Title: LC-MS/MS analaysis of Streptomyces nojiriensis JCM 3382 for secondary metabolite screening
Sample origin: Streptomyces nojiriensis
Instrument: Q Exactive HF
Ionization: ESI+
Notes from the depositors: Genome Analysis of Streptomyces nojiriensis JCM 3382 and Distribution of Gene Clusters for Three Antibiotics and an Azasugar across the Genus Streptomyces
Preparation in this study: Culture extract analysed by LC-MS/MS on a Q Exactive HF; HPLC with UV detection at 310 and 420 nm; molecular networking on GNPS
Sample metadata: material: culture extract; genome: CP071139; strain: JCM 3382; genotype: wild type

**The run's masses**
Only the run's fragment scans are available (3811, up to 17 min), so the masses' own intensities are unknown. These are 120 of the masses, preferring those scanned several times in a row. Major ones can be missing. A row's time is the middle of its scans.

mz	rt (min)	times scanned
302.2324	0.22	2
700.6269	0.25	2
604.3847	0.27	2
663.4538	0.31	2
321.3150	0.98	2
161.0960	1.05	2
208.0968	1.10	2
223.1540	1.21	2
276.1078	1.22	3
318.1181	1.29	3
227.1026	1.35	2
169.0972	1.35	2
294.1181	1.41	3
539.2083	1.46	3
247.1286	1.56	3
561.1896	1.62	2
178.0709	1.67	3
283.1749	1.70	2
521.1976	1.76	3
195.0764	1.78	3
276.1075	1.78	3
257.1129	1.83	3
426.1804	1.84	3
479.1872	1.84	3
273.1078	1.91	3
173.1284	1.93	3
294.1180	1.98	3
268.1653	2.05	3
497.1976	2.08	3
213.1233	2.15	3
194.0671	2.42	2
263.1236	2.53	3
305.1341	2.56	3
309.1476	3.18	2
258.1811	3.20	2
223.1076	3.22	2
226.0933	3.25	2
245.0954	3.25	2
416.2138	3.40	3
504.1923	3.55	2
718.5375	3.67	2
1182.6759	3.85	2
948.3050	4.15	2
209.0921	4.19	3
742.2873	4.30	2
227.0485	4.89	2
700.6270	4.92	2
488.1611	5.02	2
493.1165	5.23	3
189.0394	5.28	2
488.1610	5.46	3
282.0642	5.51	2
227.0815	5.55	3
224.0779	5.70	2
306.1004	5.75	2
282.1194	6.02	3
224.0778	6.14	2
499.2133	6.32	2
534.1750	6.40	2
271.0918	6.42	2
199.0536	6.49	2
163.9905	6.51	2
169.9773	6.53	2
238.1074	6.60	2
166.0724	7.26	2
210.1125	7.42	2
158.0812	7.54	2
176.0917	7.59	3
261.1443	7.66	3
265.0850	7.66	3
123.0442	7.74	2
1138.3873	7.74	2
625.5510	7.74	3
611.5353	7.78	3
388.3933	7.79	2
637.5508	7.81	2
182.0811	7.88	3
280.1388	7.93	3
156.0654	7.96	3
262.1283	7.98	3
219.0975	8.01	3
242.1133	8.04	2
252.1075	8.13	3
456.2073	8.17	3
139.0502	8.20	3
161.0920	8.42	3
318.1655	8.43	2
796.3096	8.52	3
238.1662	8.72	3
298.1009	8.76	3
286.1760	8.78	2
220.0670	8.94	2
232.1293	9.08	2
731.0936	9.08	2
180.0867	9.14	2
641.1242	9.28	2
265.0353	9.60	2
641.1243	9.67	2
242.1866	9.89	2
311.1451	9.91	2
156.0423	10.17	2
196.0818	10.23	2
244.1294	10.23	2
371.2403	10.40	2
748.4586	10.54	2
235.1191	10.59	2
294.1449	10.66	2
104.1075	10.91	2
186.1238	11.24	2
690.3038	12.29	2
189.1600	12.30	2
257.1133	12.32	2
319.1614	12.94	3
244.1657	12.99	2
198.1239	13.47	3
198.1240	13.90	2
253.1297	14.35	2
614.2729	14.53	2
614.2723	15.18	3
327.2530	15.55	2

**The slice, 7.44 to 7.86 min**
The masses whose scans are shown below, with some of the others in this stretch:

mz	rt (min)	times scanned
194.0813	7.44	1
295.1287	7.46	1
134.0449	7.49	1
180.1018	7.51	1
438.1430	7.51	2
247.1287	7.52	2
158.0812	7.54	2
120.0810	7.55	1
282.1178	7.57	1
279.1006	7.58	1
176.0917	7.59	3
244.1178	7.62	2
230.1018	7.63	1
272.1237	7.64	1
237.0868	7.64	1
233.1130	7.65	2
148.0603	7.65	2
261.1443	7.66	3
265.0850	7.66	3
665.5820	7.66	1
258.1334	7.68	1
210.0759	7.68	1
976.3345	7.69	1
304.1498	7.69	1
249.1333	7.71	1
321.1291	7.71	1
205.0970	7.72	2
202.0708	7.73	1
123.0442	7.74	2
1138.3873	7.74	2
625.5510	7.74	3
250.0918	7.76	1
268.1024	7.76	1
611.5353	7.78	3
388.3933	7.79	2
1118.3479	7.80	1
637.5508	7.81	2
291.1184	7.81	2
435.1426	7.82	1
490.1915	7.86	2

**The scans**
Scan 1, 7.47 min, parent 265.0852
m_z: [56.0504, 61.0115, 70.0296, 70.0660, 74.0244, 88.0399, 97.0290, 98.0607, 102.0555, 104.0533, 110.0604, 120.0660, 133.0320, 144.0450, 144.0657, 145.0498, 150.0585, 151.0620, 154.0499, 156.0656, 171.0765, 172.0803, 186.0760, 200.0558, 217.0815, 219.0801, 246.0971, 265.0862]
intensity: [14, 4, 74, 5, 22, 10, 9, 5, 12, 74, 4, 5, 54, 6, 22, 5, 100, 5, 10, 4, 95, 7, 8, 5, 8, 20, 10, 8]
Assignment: C9H17N2O5S+; most likely C9H16N2O5S as [M+H]+. No structure assigned. Confidence 0.99.
Fragment ions:
  265.0862 C9H17N2O5S+ (precursor)
  219.0801 C8H15N2O3S+
  200.0558 C8H10NO5+
  186.0760 C8H12NO4+
  171.0765 C7H11N2O3+
  156.0656 C7H10NO3+
  154.0499 C7H8NO3+
  150.0585 C5H12NO2S+
  145.0498 C6H9O4+
  144.0657 C6H10NO3+
  144.0450 C9H6NO+
  133.0320 C5H9O2S+
  120.0660 C4H10NO3+
  110.0604 C6H8NO+
  104.0533 C4H10NS+
  102.0555 C4H8NO2+
  98.0607 C5H8NO+
  97.0290 C5H5O2+
  88.0399 C3H6NO2+
  74.0244 C2H4NO2+
  70.0660 C4H8N+
  70.0296 C3H4NO+
  61.0115 C2H5S+
  56.0504 C3H6N+
Ranked candidates for C9H16N2O5S [M+H]+:
  0.44 CSCCC(NC(=O)CC(N)C(=O)O)C(=O)O
  0.04 Asp-Met, CSCCC(NC(=O)C(N)CC(=O)O)C(=O)O
  0.52 not listed

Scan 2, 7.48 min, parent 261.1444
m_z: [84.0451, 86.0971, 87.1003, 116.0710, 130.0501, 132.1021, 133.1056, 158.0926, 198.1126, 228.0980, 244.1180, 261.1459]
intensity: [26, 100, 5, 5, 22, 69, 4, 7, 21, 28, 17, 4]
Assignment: gamma-Glutamylleucine, C11H20N2O5, [M+H]+, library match (level 2). SMILES CC(C)CC(NC(=O)CCC(N)C(=O)O)C(=O)O Isomers are not excluded.
Fragment ions:
  261.1459 C11H21N2O5+ (precursor)
  244.1180 C11H18NO5+
  198.1126 C10H16NO3+
  132.1021 C6H14NO2+
  130.0501 C5H8NO3+
  86.0971 C5H12N+
  84.0451 C4H6NO+

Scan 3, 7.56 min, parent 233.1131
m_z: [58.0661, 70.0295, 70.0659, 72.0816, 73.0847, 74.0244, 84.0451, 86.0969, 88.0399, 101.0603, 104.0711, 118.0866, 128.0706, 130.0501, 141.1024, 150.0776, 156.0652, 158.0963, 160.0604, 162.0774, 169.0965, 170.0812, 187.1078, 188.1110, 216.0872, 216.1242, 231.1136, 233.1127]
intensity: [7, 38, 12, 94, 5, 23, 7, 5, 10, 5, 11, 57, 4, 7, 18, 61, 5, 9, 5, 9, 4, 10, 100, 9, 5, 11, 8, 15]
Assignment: C9H17N2O5+; most likely C9H16N2O5 as [M+H]+. No structure assigned. Confidence 0.95.
Fragment ions:
  233.1127 C9H17N2O5+ (precursor)
  216.0872 C9H14NO5+
  187.1078 C8H15N2O3+
  170.0812 C8H12NO3+
  162.0774 C6H12NO4+
  160.0604 C6H10NO4+
  156.0652 C7H10NO3+
  150.0776 C5H12NO4+
  141.1024 C7H13N2O+
  130.0501 C5H8NO3+
  128.0706 C6H10NO2+
  118.0866 C5H12NO2+
  104.0711 C4H10NO2+
  101.0603 C5H9O2+
  88.0399 C3H6NO2+
  86.0969 C5H12N+
  84.0451 C4H6NO+
  74.0244 C2H4NO2+
  72.0816 C4H10N+
  70.0659 C4H8N+
  70.0295 C3H4NO+
  58.0661 C3H8N+
Ranked candidates for C9H16N2O5 [M+H]+:
  0.46 CC(C)C(NC(=O)CC(N)C(=O)O)C(=O)O
  0.17 Aspartyl-Valine, CC(C)C(NC(=O)C(N)CC(=O)O)C(=O)O
  0.37 not listed

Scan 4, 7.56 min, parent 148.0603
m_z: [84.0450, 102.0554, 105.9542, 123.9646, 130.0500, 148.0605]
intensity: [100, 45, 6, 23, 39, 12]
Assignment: Neutral formula C5H9NO4 ([M+H]+); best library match glutamic acid, SMILES NC(CCC(=O)O)C(=O)O.
Fragment ions:
  148.0605 C5H10NO4+ (precursor)
  130.0500 C5H8NO3+
  102.0554 C4H8NO2+
  84.0450 C4H6NO+

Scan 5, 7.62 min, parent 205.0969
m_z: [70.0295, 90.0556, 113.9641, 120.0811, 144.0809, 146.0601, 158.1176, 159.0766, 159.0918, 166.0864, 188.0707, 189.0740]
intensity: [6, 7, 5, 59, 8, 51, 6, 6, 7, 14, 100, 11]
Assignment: [M+H]+ of C11H12N2O2. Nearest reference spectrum Tryptophan, NC(Cc1c[nH]c2ccccc12)C(=O)O; the fit is partial, so an isomer is as likely. Ambiguous: O=C(O)CNCc1c[nH]c2ccccc12 fits too.
Fragment ions:
  188.0707 C11H10NO2+
  159.0918 C10H11N2+
  146.0601 C9H8NO+
  144.0809 C10H10N+

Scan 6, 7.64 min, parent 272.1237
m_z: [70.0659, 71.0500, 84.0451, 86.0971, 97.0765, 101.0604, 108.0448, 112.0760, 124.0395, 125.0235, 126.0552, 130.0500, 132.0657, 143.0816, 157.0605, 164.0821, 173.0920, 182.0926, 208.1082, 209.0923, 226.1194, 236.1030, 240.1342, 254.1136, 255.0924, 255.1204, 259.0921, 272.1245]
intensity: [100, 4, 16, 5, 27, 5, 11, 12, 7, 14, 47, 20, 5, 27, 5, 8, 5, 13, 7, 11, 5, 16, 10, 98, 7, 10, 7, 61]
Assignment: Tentative composition C11H18N3O5+. Confidence 0.63.
Fragment ions:
  272.1245 C11H18N3O5+ (precursor)
  254.1136 C11H16N3O4+
  236.1030 C11H14N3O3+
  226.1194 C10H16N3O3+
  209.0923 C10H13N2O3+
  208.1082 C10H14N3O2+
  182.0926 C8H12N3O2+
  173.0920 C7H13N2O3+
  164.0821 C8H10N3O+
  157.0605 C6H9N2O3+
  143.0816 C6H11N2O2+
  132.0657 C5H10NO3+
  130.0500 C5H8NO3+
  126.0552 C6H8NO2+
  125.0235 C6H5O3+
  124.0395 C6H6NO2+
  112.0760 C6H10NO+
  108.0448 C6H6NO+
  101.0604 C5H9O2+
  97.0765 C5H9N2+
  86.0971 C5H12N+
  84.0451 C4H6NO+
  71.0500 C4H7O+
  70.0659 C4H8N+

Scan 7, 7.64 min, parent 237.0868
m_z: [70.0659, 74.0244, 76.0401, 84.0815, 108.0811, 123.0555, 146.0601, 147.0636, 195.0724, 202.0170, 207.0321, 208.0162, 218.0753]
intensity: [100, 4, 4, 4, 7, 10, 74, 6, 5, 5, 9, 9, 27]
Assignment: Tentative composition C11H13N2O4+. Confidence 0.86.
Fragment ions:
  146.0601 C9H8NO+
  123.0555 C6H7N2O+
  108.0811 C7H10N+
  84.0815 C5H10N+
  76.0401 C2H6NO2+
  74.0244 C2H4NO2+
  70.0659 C4H8N+

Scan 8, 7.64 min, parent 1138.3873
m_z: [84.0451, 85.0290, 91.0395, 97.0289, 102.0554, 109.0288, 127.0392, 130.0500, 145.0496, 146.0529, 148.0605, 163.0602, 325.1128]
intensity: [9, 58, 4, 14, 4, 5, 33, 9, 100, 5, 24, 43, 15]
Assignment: Fragments with one fitting formula: 130.0500 C5H8NO3+, 127.0392 C6H7O3+, 97.0289 C5H5O2+, 85.0290 C4H5O2+, 84.0451 C4H6NO+.

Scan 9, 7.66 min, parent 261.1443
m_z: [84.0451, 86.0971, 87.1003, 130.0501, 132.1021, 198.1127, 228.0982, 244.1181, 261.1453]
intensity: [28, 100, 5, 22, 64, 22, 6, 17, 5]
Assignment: Neutral formula C11H20N2O5 ([M+H]+); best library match gamma-Glutamylleucine, SMILES CC(C)CC(NC(=O)CCC(N)C(=O)O)C(=O)O. No standard was run, so an isomer is possible.
Fragment ions:
  261.1453 C11H21N2O5+ (precursor)
  244.1181 C11H18NO5+
  198.1127 C10H16NO3+
  132.1021 C6H14NO2+
  130.0501 C5H8NO3+
  86.0971 C5H12N+
  84.0451 C4H6NO+

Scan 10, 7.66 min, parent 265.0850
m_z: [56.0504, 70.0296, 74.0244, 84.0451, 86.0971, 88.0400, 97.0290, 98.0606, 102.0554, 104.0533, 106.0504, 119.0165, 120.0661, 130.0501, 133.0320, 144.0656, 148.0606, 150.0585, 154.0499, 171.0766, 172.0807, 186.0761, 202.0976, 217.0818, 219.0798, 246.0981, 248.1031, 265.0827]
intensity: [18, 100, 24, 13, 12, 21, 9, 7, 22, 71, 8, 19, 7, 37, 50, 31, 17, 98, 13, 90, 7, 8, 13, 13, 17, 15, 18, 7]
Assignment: C9H17N2O5S+; most likely C9H16N2O5S as [M+H]+. No structure assigned. Confidence 1.00.
Fragment ions:
  219.0798 C8H15N2O3S+
  217.0818 C8H13N2O5+
  186.0761 C8H12NO4+
  171.0766 C7H11N2O3+
  154.0499 C7H8NO3+
  150.0585 C5H12NO2S+
  148.0606 C5H10NO4+
  144.0656 C6H10NO3+
  133.0320 C5H9O2S+
  130.0501 C5H8NO3+
  120.0661 C4H10NO3+
  119.0165 C4H7O2S+
  106.0504 C3H8NO3+
  104.0533 C4H10NS+
  102.0554 C4H8NO2+
  98.0606 C5H8NO+
  97.0290 C5H5O2+
  88.0400 C3H6NO2+
  86.0971 C5H12N+
  84.0451 C4H6NO+
  74.0244 C2H4NO2+
  70.0296 C3H4NO+
  56.0504 C3H6N+
Ranked candidates for C9H16N2O5S [M+H]+:
  0.44 CSCCC(NC(=O)CC(N)C(=O)O)C(=O)O
  0.04 Asp-Met, CSCCC(NC(=O)C(N)CC(=O)O)C(=O)O
  0.52 not listed

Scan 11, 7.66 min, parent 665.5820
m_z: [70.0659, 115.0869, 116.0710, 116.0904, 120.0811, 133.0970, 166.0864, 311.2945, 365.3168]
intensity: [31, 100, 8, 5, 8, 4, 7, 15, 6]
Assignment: [M+H]+ of C40H76N2O5; a weak lead is CCCCCCCCCC=CCCCCCCCCCC(=O)OC(CCCCCC)CCCCCCC(=O)NC(CCCN)C(=O)O or something close to it. Confidence 0.52.
Fragment ions:
  365.3168 C22H41N2O2+
  166.0864 C9H12NO2+
  133.0970 C5H13N2O2+
  120.0811 C8H10N+
  116.0710 C5H10NO2+
  115.0869 C5H11N2O+
  70.0659 C4H8N+

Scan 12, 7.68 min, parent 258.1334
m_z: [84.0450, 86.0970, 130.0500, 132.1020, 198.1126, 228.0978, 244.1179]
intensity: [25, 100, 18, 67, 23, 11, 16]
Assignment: Tentative composition C12H20NO5+. Confidence 0.86. Class: Carboxylic acids and derivatives.
Fragment ions:
  244.1179 C11H18NO5+
  198.1126 C10H16NO3+
  132.1020 C6H14NO2+
  130.0500 C5H8NO3+
  86.0970 C5H12N+
  84.0450 C4H6NO+

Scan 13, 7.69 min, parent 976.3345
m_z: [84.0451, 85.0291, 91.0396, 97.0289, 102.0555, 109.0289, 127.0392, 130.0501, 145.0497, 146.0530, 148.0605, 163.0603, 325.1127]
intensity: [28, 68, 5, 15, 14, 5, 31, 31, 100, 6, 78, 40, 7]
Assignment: Fragments with one fitting formula: 130.0501 C5H8NO3+, 127.0392 C6H7O3+, 102.0555 C4H8NO2+, 97.0289 C5H5O2+, 85.0291 C4H5O2+, 84.0451 C4H6NO+.

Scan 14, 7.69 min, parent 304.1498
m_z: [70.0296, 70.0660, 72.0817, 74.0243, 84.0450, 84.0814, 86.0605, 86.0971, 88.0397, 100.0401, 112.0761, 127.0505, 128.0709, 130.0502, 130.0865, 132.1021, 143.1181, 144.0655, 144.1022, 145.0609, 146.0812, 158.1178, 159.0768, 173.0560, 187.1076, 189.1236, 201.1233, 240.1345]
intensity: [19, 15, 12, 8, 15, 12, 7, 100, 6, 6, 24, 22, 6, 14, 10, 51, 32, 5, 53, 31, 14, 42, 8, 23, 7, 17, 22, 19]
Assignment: C12H22N3O6+; most likely C12H21N3O6 as [M+H]+. No structure assigned. Confidence 0.93.
Fragment ions:
  240.1345 C11H18N3O3+
  201.1233 C9H17N2O3+
  189.1236 C8H17N2O3+
  187.1076 C8H15N2O3+
  173.0560 C6H9N2O4+
  159.0768 C6H11N2O3+
  158.1178 C8H16NO2+
  146.0812 C6H12NO3+
  145.0609 C5H9N2O3+
  144.1022 C7H14NO2+
  144.0655 C6H10NO3+
  143.1181 C7H15N2O+
  132.1021 C6H14NO2+
  130.0865 C6H12NO2+
  130.0502 C5H8NO3+
  128.0709 C6H10NO2+
  127.0505 C5H7N2O2+
  112.0761 C6H10NO+
  100.0401 C4H6NO2+
  88.0397 C3H6NO2+
  86.0971 C5H12N+
  86.0605 C4H8NO+
  84.0814 C5H10N+
  84.0450 C4H6NO+
  74.0243 C2H4NO2+
  72.0817 C4H10N+
  70.0660 C4H8N+
  70.0296 C3H4NO+

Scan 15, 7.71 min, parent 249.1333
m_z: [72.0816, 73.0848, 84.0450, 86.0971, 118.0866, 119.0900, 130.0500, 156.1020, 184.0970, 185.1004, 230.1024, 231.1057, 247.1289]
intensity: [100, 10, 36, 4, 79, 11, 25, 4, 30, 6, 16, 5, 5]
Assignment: Fragments with one fitting formula: 118.0866 C5H12NO2+, 84.0450 C4H6NO+.

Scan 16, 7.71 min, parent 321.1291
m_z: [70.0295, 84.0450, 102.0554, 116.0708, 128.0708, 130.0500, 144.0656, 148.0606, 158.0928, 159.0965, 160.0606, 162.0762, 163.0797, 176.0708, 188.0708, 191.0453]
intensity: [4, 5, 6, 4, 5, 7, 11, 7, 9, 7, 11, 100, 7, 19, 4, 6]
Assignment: C12H21N2O8+; most likely C12H20N2O8 as [M+H]+. No structure assigned. Confidence 0.83.
Fragment ions:
  191.0453 C9H7N2O3+
  188.0708 C11H10NO2+
  176.0708 C10H10NO2+
  162.0762 C6H12NO4+
  160.0606 C6H10NO4+
  148.0606 C5H10NO4+
  144.0656 C6H10NO3+
  130.0500 C5H8NO3+
  128.0708 C6H10NO2+
  116.0708 C5H10NO2+
  102.0554 C4H8NO2+
  84.0450 C4H6NO+
  70.0295 C3H4NO+

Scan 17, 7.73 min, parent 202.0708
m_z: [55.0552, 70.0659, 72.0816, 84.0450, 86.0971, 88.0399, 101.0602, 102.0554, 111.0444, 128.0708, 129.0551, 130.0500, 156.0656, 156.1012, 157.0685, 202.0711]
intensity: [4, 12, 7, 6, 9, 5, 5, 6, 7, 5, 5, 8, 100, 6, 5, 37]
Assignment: Ion formula C8H12NO5+; adduct and structure open. Confidence 0.98.
Fragment ions:
  202.0711 C8H12NO5+ (precursor)
  156.0656 C7H10NO3+
  130.0500 C5H8NO3+
  129.0551 C6H9O3+
  128.0708 C6H10NO2+
  111.0444 C6H7O2+
  102.0554 C4H8NO2+
  101.0602 C5H9O2+
  88.0399 C3H6NO2+
  86.0971 C5H12N+
  84.0450 C4H6NO+
  72.0816 C4H10N+
  70.0659 C4H8N+
  55.0552 C4H7+

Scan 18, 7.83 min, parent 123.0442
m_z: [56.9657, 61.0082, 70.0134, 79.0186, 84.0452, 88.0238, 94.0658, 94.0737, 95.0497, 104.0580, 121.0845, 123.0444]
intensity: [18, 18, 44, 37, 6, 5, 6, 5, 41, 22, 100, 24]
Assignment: Ion formula C7H7O2+; adduct and structure open. May be an in-source fragment. Some main peaks are unassigned, so the spectrum may be mixed.

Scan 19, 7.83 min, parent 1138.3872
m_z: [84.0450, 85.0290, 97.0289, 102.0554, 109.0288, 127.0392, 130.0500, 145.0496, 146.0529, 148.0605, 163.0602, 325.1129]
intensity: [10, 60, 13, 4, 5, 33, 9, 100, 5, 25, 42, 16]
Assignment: Fragments with one fitting formula: 130.0500 C5H8NO3+, 127.0392 C6H7O3+, 97.0289 C5H5O2+, 85.0290 C4H5O2+, 84.0450 C4H6NO+.

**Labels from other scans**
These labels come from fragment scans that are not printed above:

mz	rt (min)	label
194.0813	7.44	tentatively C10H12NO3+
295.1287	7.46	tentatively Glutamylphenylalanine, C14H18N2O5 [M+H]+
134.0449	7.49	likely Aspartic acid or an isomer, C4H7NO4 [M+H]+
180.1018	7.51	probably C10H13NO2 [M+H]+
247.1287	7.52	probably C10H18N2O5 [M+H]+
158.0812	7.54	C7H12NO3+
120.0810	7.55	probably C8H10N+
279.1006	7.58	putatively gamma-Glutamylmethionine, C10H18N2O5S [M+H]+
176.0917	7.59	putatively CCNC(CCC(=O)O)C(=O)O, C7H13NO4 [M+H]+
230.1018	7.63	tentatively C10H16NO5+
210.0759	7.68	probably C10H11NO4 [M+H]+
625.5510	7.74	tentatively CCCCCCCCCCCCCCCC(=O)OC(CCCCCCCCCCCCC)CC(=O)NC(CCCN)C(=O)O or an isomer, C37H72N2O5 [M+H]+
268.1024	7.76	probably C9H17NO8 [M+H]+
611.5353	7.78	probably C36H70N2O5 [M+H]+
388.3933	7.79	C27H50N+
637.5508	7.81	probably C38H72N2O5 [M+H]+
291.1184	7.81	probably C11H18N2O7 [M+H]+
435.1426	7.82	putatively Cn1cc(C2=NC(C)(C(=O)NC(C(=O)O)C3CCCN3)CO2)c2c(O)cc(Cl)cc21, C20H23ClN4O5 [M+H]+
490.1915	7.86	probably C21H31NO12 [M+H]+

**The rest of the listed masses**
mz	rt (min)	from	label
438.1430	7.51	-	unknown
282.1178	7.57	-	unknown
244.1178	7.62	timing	probably [M+H-NH3]+ of the molecule that gives 261.1443 (putatively gamma-Glutamylleucine or an isomer)
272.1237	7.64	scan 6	tentatively C11H18N3O5+
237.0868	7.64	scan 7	tentatively C11H13N2O4+
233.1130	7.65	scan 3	probably C9H16N2O5 [M+H]+
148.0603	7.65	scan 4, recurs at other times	putatively glutamic acid, C5H9NO4 [M+H]+ (perhaps background, or a peak's tail)
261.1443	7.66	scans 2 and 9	putatively gamma-Glutamylleucine or an isomer, C11H20N2O5 [M+H]+
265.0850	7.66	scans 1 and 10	probably C9H16N2O5S [M+H]+
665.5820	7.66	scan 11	tentatively CCCCCCCCCC=CCCCCCCCCCC(=O)OC(CCCCCC)CCCCCCC(=O)NC(CCCN)C(=O)O or an isomer, C40H76N2O5 [M+H]+
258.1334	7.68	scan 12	tentatively C12H20NO5+
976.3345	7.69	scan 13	unknown
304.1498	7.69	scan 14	probably C12H21N3O6 [M+H]+
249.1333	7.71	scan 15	unknown
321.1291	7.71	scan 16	probably C12H20N2O8 [M+H]+
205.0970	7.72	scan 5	tentatively Tryptophan or an isomer, C11H12N2O2 [M+H]+
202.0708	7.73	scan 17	C8H12NO5+
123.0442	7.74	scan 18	probably C7H7O2+ (the spectrum may be mixed)
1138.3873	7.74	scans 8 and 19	unknown
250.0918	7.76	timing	probably [M+H-H2O]+ of the molecule that gives 268.1024 (C9H17NO8)
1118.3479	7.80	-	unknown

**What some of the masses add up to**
- At 7.66 min, 2 masses probably come from one molecule, putatively gamma-Glutamylleucine or an isomer (C11H20N2O5): 261.1443 [M+H]+ and 244.1178 [M+H-NH3]+.
- At 7.76 min, 2 masses probably come from one molecule, C9H17NO8: 268.1024 [M+H]+ and 250.0918 [M+H-H2O]+.